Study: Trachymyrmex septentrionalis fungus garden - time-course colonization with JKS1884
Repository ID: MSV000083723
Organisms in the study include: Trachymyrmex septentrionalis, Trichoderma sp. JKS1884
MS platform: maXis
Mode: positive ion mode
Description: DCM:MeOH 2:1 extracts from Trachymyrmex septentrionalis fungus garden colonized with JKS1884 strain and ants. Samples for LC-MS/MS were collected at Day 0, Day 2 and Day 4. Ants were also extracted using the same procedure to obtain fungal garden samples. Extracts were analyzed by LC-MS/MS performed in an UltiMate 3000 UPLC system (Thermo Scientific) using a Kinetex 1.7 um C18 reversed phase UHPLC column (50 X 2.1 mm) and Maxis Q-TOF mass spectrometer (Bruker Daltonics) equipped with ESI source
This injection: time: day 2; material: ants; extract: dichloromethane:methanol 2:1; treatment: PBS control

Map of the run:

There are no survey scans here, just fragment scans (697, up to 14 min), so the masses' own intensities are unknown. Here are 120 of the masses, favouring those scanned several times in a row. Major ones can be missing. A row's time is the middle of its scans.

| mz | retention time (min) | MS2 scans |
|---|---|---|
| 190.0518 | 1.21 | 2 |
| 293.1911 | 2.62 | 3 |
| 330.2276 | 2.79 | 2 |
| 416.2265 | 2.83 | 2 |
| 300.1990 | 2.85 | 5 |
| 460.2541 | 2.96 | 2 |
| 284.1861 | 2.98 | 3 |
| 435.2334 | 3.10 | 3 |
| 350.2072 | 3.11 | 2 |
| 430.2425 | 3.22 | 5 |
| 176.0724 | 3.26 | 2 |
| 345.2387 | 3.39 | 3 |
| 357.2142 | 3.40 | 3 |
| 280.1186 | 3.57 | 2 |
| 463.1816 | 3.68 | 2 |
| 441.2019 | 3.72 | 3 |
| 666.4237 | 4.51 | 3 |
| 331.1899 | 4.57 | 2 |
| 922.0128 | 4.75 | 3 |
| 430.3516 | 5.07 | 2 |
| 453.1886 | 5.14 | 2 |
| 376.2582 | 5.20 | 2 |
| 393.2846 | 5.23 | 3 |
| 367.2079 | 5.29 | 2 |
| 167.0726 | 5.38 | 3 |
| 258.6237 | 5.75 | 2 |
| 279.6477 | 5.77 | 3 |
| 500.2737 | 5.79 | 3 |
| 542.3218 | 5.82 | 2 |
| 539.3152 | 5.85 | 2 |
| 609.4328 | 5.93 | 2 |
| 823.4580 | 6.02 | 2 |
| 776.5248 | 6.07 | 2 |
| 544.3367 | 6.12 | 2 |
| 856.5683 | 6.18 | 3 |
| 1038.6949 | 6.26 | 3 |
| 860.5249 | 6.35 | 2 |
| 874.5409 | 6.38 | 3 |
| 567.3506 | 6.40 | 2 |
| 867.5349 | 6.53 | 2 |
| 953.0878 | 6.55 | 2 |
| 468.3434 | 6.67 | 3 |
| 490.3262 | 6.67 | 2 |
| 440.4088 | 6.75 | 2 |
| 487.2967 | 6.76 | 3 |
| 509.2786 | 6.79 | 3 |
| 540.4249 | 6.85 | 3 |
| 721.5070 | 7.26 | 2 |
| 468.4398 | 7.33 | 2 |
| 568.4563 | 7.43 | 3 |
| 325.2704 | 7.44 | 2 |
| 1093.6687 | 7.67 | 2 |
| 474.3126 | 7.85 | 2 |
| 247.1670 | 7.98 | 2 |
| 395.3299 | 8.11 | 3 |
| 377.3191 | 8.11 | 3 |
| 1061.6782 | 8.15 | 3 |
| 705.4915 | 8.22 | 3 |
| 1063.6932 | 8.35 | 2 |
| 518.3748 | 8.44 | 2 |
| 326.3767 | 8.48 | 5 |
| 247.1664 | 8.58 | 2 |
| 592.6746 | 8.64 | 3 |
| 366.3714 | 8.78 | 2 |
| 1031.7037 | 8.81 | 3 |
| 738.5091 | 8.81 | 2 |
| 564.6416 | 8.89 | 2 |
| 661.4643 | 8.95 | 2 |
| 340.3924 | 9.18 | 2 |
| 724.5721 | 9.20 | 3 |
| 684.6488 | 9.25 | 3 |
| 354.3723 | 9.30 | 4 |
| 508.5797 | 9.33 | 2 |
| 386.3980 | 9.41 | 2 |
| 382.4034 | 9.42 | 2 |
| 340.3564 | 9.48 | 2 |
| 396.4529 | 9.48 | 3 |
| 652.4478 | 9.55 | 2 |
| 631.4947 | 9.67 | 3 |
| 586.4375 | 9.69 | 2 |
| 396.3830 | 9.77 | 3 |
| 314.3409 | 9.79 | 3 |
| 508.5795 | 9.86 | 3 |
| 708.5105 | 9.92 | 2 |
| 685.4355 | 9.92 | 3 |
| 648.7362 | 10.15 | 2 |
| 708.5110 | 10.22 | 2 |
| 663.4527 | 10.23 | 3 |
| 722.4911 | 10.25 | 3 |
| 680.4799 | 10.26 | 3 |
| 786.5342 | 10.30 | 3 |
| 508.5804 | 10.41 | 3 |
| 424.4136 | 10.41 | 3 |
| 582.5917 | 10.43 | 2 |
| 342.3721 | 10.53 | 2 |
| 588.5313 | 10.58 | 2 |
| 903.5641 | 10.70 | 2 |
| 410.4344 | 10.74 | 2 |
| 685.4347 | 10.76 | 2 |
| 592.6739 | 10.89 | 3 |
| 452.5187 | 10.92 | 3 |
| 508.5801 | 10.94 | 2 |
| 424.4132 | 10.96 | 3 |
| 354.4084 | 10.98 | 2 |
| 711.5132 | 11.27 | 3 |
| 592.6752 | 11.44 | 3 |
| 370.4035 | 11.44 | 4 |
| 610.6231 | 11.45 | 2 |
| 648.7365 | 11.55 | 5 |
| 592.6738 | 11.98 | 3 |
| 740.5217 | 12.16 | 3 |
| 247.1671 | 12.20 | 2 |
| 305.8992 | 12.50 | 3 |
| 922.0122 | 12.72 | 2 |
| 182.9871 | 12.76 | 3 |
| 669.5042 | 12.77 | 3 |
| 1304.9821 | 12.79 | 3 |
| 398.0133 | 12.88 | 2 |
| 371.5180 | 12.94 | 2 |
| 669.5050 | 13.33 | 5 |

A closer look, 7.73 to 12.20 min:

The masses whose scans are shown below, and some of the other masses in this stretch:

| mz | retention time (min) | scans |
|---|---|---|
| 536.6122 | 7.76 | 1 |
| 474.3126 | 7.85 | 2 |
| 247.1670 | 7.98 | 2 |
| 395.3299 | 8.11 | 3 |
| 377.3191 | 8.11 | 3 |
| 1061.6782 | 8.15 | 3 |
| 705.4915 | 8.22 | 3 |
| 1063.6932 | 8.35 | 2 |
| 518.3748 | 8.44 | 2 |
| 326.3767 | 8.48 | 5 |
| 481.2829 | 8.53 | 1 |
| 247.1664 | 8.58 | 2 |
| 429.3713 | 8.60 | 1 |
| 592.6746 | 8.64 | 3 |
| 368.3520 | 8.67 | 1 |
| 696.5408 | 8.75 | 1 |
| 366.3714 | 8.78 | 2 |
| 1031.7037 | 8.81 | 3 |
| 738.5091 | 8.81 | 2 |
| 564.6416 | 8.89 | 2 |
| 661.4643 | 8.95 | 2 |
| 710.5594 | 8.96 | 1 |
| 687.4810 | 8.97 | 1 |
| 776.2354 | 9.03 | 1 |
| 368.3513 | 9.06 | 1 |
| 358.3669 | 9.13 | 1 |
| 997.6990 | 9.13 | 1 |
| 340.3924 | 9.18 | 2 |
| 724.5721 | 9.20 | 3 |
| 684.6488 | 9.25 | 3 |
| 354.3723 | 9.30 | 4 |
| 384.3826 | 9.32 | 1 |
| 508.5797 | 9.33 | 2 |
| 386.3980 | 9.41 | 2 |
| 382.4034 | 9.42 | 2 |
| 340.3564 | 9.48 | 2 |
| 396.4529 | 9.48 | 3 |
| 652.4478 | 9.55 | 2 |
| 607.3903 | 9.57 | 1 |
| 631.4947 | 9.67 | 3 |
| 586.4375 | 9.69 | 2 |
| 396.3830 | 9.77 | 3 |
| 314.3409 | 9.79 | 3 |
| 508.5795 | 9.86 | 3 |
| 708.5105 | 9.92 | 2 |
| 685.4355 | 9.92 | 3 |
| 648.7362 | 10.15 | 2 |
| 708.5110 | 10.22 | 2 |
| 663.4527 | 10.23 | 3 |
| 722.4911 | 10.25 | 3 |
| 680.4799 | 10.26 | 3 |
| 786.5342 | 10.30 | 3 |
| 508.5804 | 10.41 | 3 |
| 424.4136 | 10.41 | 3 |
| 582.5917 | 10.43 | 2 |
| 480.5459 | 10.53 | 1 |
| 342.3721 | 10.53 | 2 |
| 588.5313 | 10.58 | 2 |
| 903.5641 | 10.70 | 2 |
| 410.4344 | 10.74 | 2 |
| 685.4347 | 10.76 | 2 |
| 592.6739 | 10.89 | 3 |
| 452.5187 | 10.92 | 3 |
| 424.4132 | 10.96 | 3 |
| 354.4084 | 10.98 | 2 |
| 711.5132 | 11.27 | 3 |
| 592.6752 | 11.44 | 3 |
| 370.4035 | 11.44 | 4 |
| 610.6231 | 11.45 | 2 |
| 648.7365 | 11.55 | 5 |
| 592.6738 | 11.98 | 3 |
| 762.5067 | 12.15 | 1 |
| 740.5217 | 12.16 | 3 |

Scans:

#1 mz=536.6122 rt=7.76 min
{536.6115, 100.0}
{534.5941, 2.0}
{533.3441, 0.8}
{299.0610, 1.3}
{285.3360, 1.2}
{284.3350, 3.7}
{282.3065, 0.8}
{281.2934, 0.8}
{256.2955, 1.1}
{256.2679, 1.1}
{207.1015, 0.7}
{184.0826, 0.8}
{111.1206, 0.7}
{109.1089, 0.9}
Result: Tentative composition C37H78N+.

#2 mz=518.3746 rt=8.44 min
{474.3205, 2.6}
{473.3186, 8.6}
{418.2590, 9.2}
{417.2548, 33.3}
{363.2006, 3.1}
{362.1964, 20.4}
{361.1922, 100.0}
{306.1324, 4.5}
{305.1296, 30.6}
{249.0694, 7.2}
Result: Candidate ion formulas, none certain: C31H53NO3P+ 0.09.

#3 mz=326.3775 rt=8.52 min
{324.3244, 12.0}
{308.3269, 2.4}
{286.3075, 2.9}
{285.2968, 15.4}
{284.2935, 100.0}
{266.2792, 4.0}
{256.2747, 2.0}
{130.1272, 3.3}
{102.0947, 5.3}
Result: Tentative composition C22H48N+. A better scan would help confirm this.

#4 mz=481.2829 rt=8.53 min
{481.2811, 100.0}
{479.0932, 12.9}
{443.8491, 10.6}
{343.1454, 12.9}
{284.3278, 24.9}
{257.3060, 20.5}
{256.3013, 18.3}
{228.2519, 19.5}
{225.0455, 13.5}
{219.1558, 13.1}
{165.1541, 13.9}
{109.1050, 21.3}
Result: Ion formula C28H43NaO3P+; adduct and structure open. This ion alone may not settle the call.

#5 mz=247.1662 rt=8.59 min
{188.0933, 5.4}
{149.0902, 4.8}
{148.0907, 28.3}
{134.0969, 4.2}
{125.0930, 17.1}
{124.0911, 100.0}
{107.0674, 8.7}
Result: Ion formula C12H19N6+; adduct and structure open. A better scan would help confirm this. Much of the strong signal is not assigned to this ion.

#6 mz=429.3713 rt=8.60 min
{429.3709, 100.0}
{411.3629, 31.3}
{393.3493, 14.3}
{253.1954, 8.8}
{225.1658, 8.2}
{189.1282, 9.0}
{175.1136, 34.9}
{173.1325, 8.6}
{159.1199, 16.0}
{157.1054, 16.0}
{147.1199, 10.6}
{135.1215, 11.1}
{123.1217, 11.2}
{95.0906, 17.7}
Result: Neutral losses: H2O to 411.3629.

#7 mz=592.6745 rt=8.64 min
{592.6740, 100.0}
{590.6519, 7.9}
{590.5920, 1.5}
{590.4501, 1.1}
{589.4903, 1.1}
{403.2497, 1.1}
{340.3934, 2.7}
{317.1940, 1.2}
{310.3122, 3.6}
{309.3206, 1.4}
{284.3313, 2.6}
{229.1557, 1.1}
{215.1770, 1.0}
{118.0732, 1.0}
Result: Ion formula C41H86N+; adduct and structure open. A better scan would help confirm this.

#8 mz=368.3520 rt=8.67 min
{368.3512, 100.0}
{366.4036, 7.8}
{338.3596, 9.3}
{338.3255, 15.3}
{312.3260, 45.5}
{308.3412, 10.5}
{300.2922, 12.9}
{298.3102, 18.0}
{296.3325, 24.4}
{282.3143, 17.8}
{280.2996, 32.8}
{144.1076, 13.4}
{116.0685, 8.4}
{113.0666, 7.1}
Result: Neutral losses: C5H8 to 300.2922. Candidate ion formulas, none certain: C23H46NO2+ 0.56. Top candidate: [M+H]+ of C23H45NO2. Assuming C23H46NO2+: assigned product ions: 312.3260 C20H42NO+, 300.2922 C18H38NO2+, 298.3102 C19H40NO+, 296.3325 C20H42N+, 280.2996 C19H38N+.

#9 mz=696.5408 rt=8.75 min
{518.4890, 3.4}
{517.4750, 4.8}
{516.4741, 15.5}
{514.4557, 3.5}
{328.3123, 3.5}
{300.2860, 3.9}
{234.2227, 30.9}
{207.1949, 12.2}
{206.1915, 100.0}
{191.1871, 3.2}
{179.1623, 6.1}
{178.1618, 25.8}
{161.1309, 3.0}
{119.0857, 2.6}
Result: A weak lead: HexCer 34:3;O2, C40H73NO8, [M+H]+. Estimated probability 0.58.
Peak formulas, by exact mass: 206.1915: C14H24N+; 234.2227: C16H28N+

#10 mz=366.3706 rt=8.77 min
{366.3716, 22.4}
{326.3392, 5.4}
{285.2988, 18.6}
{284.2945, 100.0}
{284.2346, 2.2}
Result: [M+H]+ of C24H47NO; probably N-cyclohexyloctadecanamide, CCCCCCCCCCCCCCCCCC(=O)NC1CCCCC1 or a near isomer. A better scan would help confirm this. Estimated probability 0.73.
Peak formulas, by exact mass: 284.2945: C18H38NO+ loss of C6H10; 366.3716: C24H48NO+ (precursor)

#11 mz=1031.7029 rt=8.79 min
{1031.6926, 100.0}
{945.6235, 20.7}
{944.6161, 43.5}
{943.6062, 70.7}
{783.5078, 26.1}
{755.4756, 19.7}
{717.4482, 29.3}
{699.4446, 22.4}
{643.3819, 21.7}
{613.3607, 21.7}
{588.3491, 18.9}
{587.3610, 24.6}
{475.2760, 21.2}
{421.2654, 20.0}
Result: Tentative composition C61H101NaO9P+. This ion alone may not settle the call. Estimated probability 0.67.
Peak formulas, by exact mass: 783.5078: C48H73NaO5P+

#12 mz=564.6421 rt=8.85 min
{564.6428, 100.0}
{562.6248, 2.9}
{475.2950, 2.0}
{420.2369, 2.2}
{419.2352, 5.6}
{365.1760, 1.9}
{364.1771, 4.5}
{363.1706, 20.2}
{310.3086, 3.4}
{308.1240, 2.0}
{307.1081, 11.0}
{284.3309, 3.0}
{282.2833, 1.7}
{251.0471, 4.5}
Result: Tentative composition C39H82N+. A better scan would help confirm this.

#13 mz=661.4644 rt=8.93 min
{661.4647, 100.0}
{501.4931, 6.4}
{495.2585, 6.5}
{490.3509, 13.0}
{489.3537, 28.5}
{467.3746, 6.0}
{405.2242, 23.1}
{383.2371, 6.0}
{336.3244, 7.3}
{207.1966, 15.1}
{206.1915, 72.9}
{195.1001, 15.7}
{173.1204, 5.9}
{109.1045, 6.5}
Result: Tentative composition C37H66NaO8+.

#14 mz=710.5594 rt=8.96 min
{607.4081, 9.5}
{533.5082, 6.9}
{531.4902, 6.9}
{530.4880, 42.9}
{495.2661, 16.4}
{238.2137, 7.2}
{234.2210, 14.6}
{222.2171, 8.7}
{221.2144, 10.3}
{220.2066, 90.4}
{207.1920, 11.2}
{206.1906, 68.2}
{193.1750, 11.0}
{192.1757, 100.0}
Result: A weak lead: HexCer 35:3;O2, C41H75NO8, [M+H]+. A better scan would help confirm this. Estimated probability 0.69.
Peak formulas, by exact mass: 192.1757: C13H22N+; 206.1906: C14H24N+; 220.2066: C15H26N+; 530.4880: C39H62+•; 533.5082: C39H65+

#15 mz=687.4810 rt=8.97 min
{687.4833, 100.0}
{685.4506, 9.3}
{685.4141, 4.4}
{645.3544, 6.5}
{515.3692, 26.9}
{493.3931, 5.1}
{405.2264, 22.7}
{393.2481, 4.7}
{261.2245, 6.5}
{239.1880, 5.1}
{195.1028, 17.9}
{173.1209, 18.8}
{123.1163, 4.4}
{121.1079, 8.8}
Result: Ion formula C39H68NaO8+; adduct and structure open. A better scan would help confirm this.

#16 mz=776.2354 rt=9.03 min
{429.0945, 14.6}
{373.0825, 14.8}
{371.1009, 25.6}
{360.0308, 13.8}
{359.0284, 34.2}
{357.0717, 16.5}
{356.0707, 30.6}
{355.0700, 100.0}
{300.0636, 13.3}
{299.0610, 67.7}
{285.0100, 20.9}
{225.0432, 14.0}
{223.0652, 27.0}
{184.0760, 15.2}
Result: Likely siloxane background ion. Estimated probability 0.95.

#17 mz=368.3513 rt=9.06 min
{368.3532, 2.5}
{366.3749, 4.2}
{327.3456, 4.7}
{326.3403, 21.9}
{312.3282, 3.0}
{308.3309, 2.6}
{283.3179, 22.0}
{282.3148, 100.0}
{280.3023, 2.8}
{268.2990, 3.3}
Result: Tentative composition C23H46NO2+. A better scan would help confirm this.

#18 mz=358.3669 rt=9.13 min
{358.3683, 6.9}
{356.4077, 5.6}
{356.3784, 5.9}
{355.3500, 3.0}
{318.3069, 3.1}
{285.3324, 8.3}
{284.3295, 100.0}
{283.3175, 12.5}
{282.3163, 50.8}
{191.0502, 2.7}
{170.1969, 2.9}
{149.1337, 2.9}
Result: Ion formula C22H48NO2+; adduct and structure open. A better scan would help confirm this.

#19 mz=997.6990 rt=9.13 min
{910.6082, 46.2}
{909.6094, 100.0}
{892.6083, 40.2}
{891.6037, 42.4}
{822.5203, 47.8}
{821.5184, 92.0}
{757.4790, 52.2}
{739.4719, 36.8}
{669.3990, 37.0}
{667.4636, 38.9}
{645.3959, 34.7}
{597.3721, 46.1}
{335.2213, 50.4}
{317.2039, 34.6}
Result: Tentative composition C61H99NaO7P+. This ion alone may not settle the call.

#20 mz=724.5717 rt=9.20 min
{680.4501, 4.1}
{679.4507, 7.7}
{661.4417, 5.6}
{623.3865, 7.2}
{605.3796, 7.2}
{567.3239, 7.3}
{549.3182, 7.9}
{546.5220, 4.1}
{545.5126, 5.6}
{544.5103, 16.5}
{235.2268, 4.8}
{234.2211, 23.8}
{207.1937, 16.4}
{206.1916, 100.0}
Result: A weak lead: HexCer 36:3;O2, C42H77NO8, [M+H]+. Estimated probability 0.65.
Peak formulas, by exact mass: 206.1916: C14H24N+; 544.5103: C36H66NO2+

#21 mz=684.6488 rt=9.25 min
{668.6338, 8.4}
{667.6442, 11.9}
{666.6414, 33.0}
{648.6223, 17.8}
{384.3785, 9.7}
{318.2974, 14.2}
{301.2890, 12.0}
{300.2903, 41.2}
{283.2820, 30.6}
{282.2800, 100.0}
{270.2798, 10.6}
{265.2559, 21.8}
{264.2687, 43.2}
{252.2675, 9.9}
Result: A weak lead: Cer 42:0;O4, C42H85NO5, [M+H]+. Estimated probability 0.52.
Peak formulas, by exact mass: 264.2687: C18H34N+; 270.2798: C17H36NO+; 282.2800: C18H36NO+; 300.2903: C18H38NO2+; 301.2890: C22H37+; 666.6414: C42H84NO4+ loss of H2O

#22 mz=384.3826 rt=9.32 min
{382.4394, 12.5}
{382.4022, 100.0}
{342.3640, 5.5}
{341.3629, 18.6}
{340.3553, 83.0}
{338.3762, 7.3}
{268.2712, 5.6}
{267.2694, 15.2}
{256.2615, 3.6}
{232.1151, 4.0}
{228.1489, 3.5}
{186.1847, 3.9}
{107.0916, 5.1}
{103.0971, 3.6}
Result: Ion formula C24H50NO2+; adduct and structure open. A better scan would help confirm this.

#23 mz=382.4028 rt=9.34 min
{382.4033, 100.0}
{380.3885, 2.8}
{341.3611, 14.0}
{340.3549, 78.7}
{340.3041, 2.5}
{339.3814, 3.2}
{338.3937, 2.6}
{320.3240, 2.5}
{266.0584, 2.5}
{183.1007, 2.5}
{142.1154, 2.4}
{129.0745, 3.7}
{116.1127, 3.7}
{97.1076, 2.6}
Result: Tentative composition C25H52NO+. A better scan would help confirm this.

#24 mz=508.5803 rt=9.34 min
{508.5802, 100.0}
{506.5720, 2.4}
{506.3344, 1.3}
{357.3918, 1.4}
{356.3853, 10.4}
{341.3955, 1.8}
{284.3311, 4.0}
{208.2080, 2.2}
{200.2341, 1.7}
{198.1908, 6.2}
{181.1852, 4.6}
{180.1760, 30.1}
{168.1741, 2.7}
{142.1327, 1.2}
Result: Tentative composition C35H74N+. A better scan would help confirm this.

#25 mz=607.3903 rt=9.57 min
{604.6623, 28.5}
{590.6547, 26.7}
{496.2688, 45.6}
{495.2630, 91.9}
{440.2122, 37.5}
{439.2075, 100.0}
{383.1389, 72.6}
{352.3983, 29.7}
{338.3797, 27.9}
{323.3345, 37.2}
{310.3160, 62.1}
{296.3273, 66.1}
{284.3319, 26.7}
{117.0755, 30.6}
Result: Tentative composition C38H56O4P+.

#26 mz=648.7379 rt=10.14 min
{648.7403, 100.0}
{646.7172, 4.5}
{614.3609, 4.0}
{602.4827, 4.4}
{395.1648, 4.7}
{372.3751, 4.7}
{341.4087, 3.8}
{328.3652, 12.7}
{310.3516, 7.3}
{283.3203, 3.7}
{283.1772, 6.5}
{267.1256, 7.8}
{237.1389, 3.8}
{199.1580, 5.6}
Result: Tentative composition C45H94N+. A better scan would help confirm this.

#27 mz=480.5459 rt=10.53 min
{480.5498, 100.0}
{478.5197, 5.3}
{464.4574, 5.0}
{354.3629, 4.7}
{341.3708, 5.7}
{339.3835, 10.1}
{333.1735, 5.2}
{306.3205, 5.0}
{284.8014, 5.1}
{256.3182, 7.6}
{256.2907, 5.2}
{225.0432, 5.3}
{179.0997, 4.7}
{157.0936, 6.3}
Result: Tentative composition C33H70N+. A better scan would help confirm this.

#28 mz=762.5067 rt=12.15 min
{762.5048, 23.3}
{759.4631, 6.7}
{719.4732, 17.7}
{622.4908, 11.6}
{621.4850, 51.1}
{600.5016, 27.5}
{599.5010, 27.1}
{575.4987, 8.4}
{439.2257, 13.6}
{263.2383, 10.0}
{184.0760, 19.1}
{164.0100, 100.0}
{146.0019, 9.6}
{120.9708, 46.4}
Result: Tentative composition C41H74NNaO8P+. Estimated probability 0.65. Class: Glycerophospholipids.
Peak formulas, by exact mass: 146.0019: C4H5NO3P+; 164.0100: C2H8NNaO4P+; 184.0760: C12H10NO+; 263.2383: C18H31O+; 621.4850: C39H66NaO4+; 762.5048: C41H74NNaO8P+ (precursor)

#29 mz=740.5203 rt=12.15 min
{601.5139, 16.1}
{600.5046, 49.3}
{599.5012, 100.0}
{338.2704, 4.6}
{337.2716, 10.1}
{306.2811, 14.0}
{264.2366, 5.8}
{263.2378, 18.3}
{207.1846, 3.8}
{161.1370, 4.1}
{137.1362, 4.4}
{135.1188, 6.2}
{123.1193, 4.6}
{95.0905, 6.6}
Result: [M+H]+ of PE 36:4, C41H74NO8P (rule-based lipid annotation).
Peak formulas, by exact mass: 263.2378: C18H31O+; 306.2811: C20H36NO+; 338.2704: C20H36NO3+

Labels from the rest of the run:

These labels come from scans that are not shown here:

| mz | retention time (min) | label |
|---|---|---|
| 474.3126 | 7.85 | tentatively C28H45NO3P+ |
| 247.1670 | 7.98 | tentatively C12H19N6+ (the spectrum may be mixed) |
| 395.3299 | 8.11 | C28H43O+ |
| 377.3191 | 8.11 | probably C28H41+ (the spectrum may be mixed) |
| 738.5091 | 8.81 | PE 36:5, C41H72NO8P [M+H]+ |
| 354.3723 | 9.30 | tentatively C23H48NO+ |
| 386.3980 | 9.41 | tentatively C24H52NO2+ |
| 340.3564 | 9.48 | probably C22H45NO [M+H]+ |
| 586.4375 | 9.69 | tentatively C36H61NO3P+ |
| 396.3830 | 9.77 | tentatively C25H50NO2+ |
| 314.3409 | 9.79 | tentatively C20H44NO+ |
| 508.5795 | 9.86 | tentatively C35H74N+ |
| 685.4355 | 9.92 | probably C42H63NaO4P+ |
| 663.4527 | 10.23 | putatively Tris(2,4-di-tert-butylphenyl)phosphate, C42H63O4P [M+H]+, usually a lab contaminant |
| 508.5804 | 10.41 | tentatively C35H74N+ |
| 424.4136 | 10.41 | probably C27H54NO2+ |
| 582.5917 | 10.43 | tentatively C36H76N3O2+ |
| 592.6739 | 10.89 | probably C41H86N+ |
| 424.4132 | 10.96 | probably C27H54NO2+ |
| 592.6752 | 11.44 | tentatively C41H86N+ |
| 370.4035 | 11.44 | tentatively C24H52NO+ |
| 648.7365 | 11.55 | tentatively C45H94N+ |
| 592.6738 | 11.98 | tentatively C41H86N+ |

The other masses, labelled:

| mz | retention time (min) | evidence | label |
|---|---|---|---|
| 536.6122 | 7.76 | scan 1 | tentatively C37H78N+ |
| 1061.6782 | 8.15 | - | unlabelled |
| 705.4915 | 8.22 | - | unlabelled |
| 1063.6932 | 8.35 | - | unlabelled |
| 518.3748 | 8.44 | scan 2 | unlabelled |
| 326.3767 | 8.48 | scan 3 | tentatively C22H48N+ |
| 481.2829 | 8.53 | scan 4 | probably C28H43NaO3P+ |
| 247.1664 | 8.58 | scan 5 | probably C12H19N6+ (the spectrum may be mixed) |
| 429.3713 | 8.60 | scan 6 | unlabelled |
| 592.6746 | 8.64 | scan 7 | probably C41H86N+ |
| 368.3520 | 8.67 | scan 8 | unlabelled |
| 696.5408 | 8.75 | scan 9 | tentatively HexCer 34:3;O2, C40H73NO8 [M+H]+ |
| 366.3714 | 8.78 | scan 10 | likely N-cyclohexyloctadecanamide or an isomer, C24H47NO [M+H]+, usually a lab contaminant |
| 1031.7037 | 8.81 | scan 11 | tentatively C61H101NaO9P+ |
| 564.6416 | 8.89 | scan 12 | tentatively C39H82N+ |
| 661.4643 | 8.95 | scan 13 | tentatively C37H66NaO8+ |
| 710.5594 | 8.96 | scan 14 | tentatively HexCer 35:3;O2, C41H75NO8 [M+H]+ |
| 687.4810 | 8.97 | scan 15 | probably C39H68NaO8+ |
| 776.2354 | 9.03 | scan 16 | probably a siloxane background ion |
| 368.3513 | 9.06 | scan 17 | tentatively C23H46NO2+ |
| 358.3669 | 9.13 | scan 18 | probably C22H48NO2+ |
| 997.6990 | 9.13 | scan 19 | tentatively C61H99NaO7P+ |
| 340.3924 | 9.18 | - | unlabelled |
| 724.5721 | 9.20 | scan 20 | tentatively HexCer 36:3;O2, C42H77NO8 [M+H]+ |
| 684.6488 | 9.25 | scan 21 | tentatively Cer 42:0;O4, C42H85NO5 [M+H]+ |
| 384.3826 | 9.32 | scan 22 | probably C24H50NO2+ |
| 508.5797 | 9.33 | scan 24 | tentatively C35H74N+ |
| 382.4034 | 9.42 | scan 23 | tentatively C25H52NO+ |
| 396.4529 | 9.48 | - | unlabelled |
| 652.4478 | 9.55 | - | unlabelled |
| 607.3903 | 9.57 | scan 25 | tentatively C38H56O4P+ |
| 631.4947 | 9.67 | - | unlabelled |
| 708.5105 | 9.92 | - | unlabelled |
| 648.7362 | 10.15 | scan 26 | tentatively C45H94N+ |
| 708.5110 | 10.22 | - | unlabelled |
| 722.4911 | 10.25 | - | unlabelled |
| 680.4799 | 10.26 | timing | probably [M+NH4]+ of the molecule that gives 663.4527 (putatively Tris(2,4-di-tert-butylphenyl)phosphate), usually a lab contaminant |
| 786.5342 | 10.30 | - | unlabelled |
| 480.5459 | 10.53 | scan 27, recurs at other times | tentatively C33H70N+ (perhaps background, or a peak's tail) |
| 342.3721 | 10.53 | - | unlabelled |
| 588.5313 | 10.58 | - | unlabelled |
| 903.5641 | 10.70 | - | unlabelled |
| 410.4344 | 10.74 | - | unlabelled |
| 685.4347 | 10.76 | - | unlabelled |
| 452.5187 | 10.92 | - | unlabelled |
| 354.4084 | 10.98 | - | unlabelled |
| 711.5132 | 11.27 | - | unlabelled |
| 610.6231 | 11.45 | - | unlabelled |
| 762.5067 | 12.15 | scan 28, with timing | probably [M+Na]+ of the molecule that gives 740.5217 (PE 36:4) |
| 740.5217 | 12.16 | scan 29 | PE 36:4, C41H74NO8P [M+H]+ |

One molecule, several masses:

- At 10.23 min, 2 masses probably come from one molecule, putatively Tris(2,4-di-tert-butylphenyl)phosphate (C42H63O4P), usually a lab contaminant: 663.4527 [M+H]+ and 680.4799 [M+NH4]+.
- At 12.16 min, 2 masses probably come from one molecule, PE 36:4 (C41H74NO8P): 740.5217 [M+H]+ and 762.5067 [M+Na]+.